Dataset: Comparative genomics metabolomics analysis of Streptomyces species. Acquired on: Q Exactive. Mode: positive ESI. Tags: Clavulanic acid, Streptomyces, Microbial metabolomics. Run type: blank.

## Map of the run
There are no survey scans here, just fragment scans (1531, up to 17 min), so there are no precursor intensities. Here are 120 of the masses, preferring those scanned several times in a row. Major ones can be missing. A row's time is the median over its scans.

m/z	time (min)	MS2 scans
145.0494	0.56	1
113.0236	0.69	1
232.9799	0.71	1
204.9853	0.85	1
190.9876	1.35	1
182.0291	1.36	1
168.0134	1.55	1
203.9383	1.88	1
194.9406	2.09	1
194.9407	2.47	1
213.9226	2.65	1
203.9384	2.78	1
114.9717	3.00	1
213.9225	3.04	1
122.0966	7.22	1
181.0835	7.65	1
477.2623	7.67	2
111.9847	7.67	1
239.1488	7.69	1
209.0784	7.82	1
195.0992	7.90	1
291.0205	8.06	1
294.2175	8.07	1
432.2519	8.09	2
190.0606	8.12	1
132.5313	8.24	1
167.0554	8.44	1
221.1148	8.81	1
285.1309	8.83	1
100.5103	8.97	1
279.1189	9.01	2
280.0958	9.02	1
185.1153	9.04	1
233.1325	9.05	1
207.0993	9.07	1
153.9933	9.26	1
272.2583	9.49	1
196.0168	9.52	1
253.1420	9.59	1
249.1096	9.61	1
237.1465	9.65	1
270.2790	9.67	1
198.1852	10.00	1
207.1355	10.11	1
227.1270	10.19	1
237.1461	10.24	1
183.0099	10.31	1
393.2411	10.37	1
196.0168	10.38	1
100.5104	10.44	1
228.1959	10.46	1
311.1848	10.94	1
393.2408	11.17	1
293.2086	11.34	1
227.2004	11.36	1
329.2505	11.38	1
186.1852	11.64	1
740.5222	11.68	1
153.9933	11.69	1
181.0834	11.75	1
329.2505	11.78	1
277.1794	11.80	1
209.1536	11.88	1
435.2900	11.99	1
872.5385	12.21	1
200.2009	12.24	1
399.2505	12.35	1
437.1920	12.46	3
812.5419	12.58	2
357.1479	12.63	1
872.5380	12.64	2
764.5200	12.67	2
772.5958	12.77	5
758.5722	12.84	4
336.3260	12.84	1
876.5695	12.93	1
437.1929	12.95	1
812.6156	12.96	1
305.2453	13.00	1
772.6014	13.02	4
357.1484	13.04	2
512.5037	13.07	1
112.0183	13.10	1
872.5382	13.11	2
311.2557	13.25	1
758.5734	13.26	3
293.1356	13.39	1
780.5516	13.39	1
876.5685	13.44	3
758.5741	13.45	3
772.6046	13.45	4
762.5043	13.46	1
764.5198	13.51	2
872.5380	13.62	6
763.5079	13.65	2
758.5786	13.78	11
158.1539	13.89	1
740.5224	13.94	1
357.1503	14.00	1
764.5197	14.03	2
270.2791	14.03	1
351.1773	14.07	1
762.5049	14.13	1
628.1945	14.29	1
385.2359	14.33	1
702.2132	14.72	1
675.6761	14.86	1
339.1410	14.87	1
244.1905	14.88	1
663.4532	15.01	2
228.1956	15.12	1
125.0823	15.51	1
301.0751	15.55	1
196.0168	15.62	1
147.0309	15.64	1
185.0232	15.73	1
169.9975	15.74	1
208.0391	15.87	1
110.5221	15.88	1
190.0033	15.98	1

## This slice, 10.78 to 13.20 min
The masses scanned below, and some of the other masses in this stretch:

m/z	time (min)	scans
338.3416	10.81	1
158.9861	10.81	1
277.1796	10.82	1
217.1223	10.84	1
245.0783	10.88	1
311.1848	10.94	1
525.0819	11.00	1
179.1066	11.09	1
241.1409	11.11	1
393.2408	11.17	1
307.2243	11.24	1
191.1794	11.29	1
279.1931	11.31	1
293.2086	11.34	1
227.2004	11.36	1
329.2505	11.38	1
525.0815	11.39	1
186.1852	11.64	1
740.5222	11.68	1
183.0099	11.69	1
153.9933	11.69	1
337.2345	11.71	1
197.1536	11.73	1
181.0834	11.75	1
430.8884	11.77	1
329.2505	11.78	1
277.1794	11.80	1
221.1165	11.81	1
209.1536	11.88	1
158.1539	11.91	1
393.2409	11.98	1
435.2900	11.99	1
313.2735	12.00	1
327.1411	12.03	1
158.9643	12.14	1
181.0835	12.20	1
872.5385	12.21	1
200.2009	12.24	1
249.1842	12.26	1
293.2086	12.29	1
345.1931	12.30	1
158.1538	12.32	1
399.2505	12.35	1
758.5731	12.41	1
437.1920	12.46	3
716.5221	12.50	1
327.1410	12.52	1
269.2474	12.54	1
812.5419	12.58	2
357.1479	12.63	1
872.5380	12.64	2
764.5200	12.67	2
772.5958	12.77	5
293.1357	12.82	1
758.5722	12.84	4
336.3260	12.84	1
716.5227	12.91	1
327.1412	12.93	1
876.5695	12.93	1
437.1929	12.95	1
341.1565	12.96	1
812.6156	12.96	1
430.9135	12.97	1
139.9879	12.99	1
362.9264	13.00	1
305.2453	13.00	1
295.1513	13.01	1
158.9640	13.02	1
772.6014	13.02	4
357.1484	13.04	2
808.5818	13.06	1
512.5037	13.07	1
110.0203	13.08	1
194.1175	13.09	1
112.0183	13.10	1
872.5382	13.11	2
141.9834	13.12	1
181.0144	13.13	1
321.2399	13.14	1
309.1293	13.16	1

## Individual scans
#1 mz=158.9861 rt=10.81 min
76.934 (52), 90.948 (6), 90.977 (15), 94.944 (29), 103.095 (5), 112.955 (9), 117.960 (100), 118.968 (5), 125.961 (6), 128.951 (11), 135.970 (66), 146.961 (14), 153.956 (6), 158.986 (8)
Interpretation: Likely inorganic or metal-containing ion.

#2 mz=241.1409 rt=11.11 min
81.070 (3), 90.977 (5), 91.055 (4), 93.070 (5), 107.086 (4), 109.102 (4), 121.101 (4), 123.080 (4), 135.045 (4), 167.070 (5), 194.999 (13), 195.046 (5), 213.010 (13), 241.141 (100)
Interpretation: Unknown.

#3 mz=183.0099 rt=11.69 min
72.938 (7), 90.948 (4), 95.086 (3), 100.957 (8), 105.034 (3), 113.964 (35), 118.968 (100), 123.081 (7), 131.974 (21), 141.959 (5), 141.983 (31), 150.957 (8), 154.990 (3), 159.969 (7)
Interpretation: Likely inorganic or metal-containing ion.

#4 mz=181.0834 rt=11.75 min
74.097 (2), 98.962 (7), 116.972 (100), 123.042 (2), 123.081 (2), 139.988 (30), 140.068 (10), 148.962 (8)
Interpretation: Best ion formula, uncertain: C8H14NaO3+. May be an in-source fragment. Some main peaks are unassigned, so the spectrum may be mixed.

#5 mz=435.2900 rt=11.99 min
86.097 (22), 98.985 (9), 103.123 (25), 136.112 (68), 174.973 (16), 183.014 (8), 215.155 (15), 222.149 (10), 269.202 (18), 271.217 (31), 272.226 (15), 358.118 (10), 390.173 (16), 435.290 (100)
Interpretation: Not annotated.

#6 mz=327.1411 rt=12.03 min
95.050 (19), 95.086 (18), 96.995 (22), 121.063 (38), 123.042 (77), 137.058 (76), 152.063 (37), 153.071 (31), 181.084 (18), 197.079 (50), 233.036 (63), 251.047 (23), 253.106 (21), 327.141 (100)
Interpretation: Best ion formula, uncertain: C14H24NaO7+. This spectrum alone may not be enough to confirm it.
Peak assignments: 95.050 C6H7O+ | 95.086 C7H11+ | 121.063 C6H10NaO+ | 123.042 C5H8NaO2+ | 137.058 C6H10NaO2+ | 152.063 C12H8+• | 153.071 C12H9+ | 181.084 C8H14NaO3+ | 197.079 C8H14NaO4+ | 253.106 C11H18NaO5+ (C3H6O2 lost) | 327.141 C14H24NaO7+ precursor

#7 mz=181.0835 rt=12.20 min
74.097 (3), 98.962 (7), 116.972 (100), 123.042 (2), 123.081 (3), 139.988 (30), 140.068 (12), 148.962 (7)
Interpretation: Best ion formula, uncertain: C8H14NaO3+. This spectrum alone may not be enough to confirm it. Some main peaks are unassigned, so the spectrum may be mixed.

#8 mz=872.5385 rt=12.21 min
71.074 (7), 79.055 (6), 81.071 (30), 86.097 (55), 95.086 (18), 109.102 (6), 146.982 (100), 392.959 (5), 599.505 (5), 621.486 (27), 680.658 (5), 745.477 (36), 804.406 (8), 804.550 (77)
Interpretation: No annotation.

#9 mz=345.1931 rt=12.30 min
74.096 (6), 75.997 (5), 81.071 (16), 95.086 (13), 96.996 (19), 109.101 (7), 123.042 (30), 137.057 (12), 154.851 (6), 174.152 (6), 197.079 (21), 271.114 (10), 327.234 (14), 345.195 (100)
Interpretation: Composition C21H26N2NaO+; not identified further. Another ion of the same compound would help confirm this.

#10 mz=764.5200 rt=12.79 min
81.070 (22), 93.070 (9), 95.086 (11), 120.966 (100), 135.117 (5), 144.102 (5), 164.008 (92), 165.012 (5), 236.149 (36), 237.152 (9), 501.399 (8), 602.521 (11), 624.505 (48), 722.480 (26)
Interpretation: Composition C41H76NNaO8P+; not identified further.

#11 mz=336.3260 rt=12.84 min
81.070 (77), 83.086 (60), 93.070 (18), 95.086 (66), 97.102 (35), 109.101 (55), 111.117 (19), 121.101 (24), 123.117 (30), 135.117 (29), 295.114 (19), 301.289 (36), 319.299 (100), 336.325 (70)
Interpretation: Unknown.

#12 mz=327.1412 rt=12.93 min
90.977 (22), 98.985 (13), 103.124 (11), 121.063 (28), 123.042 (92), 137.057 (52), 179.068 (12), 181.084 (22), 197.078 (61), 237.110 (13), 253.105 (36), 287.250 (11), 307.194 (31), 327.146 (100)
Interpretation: C14H24NaO7+; most likely C14H24O7 as [M+Na]+. No structure assigned.
Peak assignments: 121.063 C6H10NaO+ | 123.042 C5H8NaO2+ | 137.057 C6H10NaO2+ | 179.068 C8H12NaO3+ | 181.084 C8H14NaO3+ | 237.110 C11H18NaO4+ (C3H6O3 lost) | 253.105 C11H18NaO5+ (C3H6O2 lost) | 327.146 C14H24NaO7+ precursor

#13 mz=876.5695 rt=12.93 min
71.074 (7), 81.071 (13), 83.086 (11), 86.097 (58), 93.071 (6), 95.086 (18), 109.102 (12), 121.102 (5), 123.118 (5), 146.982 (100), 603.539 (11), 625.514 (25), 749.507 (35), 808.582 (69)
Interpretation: No annotation.

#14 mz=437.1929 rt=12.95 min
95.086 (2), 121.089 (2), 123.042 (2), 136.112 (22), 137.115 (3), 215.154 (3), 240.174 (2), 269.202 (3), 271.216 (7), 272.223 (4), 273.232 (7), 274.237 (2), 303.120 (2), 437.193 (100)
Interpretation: No confident match or formula.

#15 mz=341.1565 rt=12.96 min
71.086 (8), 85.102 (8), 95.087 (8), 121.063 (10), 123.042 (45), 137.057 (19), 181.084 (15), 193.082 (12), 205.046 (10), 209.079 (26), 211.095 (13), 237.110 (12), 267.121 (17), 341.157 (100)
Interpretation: C15H26NaO7+; most likely C15H26O7 as [M+Na]+. No structure assigned.
Peak assignments: 71.086 C5H11+ | 85.102 C6H13+ | 95.087 C7H11+ | 121.063 C6H10NaO+ | 123.042 C5H8NaO2+ | 137.057 C6H10NaO2+ | 181.084 C8H14NaO3+ | 209.079 C9H14NaO4+ | 211.095 C9H16NaO4+ | 237.110 C11H18NaO4+ | 267.121 C12H20NaO5+ (C3H6O2 lost) | 341.157 C15H26NaO7+ precursor

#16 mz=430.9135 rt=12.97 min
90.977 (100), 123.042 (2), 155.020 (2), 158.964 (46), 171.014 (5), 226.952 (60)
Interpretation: Likely salt cluster ion.

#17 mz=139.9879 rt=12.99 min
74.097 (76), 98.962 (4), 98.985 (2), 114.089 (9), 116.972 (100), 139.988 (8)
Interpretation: Likely inorganic or metal-containing ion.

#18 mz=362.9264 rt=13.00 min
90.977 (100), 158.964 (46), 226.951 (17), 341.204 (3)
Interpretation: Likely salt cluster ion.

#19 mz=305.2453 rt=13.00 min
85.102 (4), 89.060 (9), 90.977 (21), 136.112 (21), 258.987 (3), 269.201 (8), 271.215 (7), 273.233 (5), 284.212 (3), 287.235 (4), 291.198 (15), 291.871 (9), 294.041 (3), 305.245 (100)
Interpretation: Composition C18H34NaO2+; not identified further. Another ion of the same compound would help confirm this.

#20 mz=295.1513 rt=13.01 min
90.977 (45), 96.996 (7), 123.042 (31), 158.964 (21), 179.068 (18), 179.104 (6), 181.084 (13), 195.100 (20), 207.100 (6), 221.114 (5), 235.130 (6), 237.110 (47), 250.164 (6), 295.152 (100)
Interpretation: Best ion formula, uncertain: C14H24NaO5+.

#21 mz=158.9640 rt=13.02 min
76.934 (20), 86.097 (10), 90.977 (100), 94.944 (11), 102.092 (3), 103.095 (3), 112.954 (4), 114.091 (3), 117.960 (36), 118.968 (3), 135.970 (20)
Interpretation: Likely salt cluster ion.

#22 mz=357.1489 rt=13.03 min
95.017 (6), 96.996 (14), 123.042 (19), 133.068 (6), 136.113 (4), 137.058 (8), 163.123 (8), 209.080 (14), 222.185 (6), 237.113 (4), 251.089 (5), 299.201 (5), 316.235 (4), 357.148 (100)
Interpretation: Unassigned.

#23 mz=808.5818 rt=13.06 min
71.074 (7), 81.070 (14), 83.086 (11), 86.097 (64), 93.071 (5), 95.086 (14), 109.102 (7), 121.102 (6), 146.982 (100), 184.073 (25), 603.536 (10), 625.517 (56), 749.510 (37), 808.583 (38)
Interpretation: C44H84NNaO8P+; most likely C44H84NO8P as [M+Na]+. No structure assigned. Likely class: Glycerophospholipids.
Peak assignments: 81.070 C6H9+ | 83.086 C6H11+ | 86.097 C5H12N+ | 93.071 C7H9+ | 95.086 C7H11+ | 109.102 C8H13+ | 121.102 C9H13+ | 146.982 C2H5NaO4P+ | 808.583 C44H84NNaO8P+ precursor

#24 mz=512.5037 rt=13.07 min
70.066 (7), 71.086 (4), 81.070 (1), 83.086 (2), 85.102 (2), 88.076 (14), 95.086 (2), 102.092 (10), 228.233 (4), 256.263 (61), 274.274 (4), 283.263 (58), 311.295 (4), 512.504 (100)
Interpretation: Composition C32H66NO3+; not identified further.

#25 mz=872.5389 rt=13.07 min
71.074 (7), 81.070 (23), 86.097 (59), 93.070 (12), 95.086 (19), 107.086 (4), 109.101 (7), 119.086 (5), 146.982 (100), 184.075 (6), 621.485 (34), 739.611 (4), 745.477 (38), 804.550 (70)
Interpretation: Unknown.

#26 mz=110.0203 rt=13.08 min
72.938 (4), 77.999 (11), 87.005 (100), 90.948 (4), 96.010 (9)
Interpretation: Likely inorganic or metal-containing ion. A better scan would help confirm this.

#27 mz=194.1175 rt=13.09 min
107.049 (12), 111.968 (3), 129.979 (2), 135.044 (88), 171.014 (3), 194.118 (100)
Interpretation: [M]+ of C11H16NO2; a weak lead is (4-carboxyphenyl)methyl-trimethylazanium, C[N+](C)(C)Cc1ccc(C(=O)O)cc1 or something close to it.
Ranked candidates for C11H16NO2 [M]+: (4-carboxyphenyl)methyl-trimethylazanium, C[N+](C)(C)Cc1ccc(C(=O)O)cc1, p=49% | (3-carboxyphenyl)methyl-trimethylazanium, C[N+](C)(C)Cc1cccc(C(=O)O)c1, p=6% | none of these, p=45%
Peak assignments: 107.049 C7H7O+ (C4H9NO lost) | 135.044 C8H7O2+ (C3H9N lost) | 194.118 C11H16NO2+ precursor

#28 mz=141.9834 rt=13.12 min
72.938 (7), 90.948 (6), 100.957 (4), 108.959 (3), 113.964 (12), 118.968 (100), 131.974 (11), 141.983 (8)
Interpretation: Likely inorganic or metal-containing ion.

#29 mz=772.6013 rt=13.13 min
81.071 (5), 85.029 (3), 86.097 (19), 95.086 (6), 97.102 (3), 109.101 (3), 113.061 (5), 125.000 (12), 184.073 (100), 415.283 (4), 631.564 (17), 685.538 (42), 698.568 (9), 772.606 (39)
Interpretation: Not annotated.

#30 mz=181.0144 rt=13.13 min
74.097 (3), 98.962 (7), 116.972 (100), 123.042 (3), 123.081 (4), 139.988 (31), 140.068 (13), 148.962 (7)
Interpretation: Likely inorganic or metal-containing ion.

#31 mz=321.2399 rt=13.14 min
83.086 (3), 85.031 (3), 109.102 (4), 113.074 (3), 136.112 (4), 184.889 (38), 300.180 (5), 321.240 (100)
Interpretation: Best ion formula, uncertain: C18H34NaO3+. A better scan would help confirm this.

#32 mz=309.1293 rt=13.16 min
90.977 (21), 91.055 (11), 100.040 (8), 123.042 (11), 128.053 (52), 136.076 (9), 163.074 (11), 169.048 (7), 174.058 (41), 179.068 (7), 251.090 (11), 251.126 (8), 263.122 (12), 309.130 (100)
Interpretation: No confident match or formula.

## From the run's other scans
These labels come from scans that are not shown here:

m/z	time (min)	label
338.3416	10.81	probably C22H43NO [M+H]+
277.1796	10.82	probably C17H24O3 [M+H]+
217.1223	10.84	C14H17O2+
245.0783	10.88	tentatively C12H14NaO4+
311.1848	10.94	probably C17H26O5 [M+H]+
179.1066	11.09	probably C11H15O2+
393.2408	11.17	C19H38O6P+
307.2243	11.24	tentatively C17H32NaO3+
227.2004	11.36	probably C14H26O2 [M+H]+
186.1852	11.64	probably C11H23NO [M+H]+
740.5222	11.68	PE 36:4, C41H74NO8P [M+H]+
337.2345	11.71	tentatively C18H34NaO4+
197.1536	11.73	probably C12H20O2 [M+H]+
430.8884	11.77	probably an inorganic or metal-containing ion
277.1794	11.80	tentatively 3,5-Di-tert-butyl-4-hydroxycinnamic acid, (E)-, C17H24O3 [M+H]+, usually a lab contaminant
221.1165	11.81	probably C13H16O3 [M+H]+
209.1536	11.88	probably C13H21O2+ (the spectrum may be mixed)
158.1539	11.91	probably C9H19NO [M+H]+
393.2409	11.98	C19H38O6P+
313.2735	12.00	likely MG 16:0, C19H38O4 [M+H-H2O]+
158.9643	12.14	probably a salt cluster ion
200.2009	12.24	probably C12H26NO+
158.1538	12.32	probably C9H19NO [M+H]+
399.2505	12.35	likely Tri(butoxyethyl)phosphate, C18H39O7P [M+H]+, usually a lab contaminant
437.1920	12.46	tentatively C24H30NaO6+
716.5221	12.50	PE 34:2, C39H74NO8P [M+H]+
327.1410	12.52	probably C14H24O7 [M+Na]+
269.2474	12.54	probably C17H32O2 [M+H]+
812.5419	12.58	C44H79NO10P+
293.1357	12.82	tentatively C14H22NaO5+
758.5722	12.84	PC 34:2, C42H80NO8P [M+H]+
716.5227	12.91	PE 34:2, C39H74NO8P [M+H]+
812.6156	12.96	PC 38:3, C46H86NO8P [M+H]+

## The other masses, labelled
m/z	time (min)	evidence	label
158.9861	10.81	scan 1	probably an inorganic or metal-containing ion
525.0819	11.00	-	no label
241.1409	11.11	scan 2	no label
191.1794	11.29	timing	probably [M+H-2H2O]+ of the molecule that gives 227.2004 (C14H26O2)
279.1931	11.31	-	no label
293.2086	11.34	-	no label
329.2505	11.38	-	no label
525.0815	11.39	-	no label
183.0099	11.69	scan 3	probably an inorganic or metal-containing ion
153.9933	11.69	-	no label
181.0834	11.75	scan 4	tentatively C8H14NaO3+ (the spectrum may be mixed)
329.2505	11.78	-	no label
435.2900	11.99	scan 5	no label
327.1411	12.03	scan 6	tentatively C14H24NaO7+
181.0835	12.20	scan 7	tentatively C8H14NaO3+ (the spectrum may be mixed)
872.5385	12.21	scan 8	no label
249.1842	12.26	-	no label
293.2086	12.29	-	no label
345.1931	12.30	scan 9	probably C21H26N2NaO+
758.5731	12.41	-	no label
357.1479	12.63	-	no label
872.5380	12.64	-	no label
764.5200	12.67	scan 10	probably C41H76NNaO8P+
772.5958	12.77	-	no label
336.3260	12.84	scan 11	no label
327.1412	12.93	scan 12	probably C14H24O7 [M+Na]+
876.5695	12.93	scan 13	no label
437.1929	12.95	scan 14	no label
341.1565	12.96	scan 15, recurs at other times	probably C15H26O7 [M+Na]+ (perhaps background, or a peak's tail)
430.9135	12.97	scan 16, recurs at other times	probably a salt cluster ion (perhaps background, or a peak's tail)
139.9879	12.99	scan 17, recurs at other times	probably an inorganic or metal-containing ion (perhaps background, or a peak's tail)
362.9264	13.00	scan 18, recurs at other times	probably a salt cluster ion (perhaps background, or a peak's tail)
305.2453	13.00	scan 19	probably C18H34NaO2+
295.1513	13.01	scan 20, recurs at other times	tentatively C14H24NaO5+ (perhaps background, or a peak's tail)
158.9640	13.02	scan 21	probably a salt cluster ion
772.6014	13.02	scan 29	no label
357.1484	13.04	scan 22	no label
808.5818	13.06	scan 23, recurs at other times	probably C44H84NO8P [M+Na]+ (perhaps background, or a peak's tail)
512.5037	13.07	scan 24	probably C32H66NO3+
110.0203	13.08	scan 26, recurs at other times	probably an inorganic or metal-containing ion (perhaps background, or a peak's tail)
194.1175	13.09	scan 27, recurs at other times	tentatively (4-carboxyphenyl)methyl-trimethylazanium or an isomer, C11H16NO2 [M]+, usually a lab contaminant (perhaps background, or a peak's tail)
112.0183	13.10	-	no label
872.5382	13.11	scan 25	no label
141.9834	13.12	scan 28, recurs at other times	probably an inorganic or metal-containing ion (perhaps background, or a peak's tail)
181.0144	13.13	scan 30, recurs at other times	probably an inorganic or metal-containing ion (perhaps background, or a peak's tail)
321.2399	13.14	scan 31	tentatively C18H34NaO3+
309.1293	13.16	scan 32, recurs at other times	no label (perhaps background, or a peak's tail)

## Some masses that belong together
- At 11.36 min, 2 masses probably come from one molecule, C14H26O2: 227.2004 [M+H]+ and 191.1794 [M+H-2H2O]+.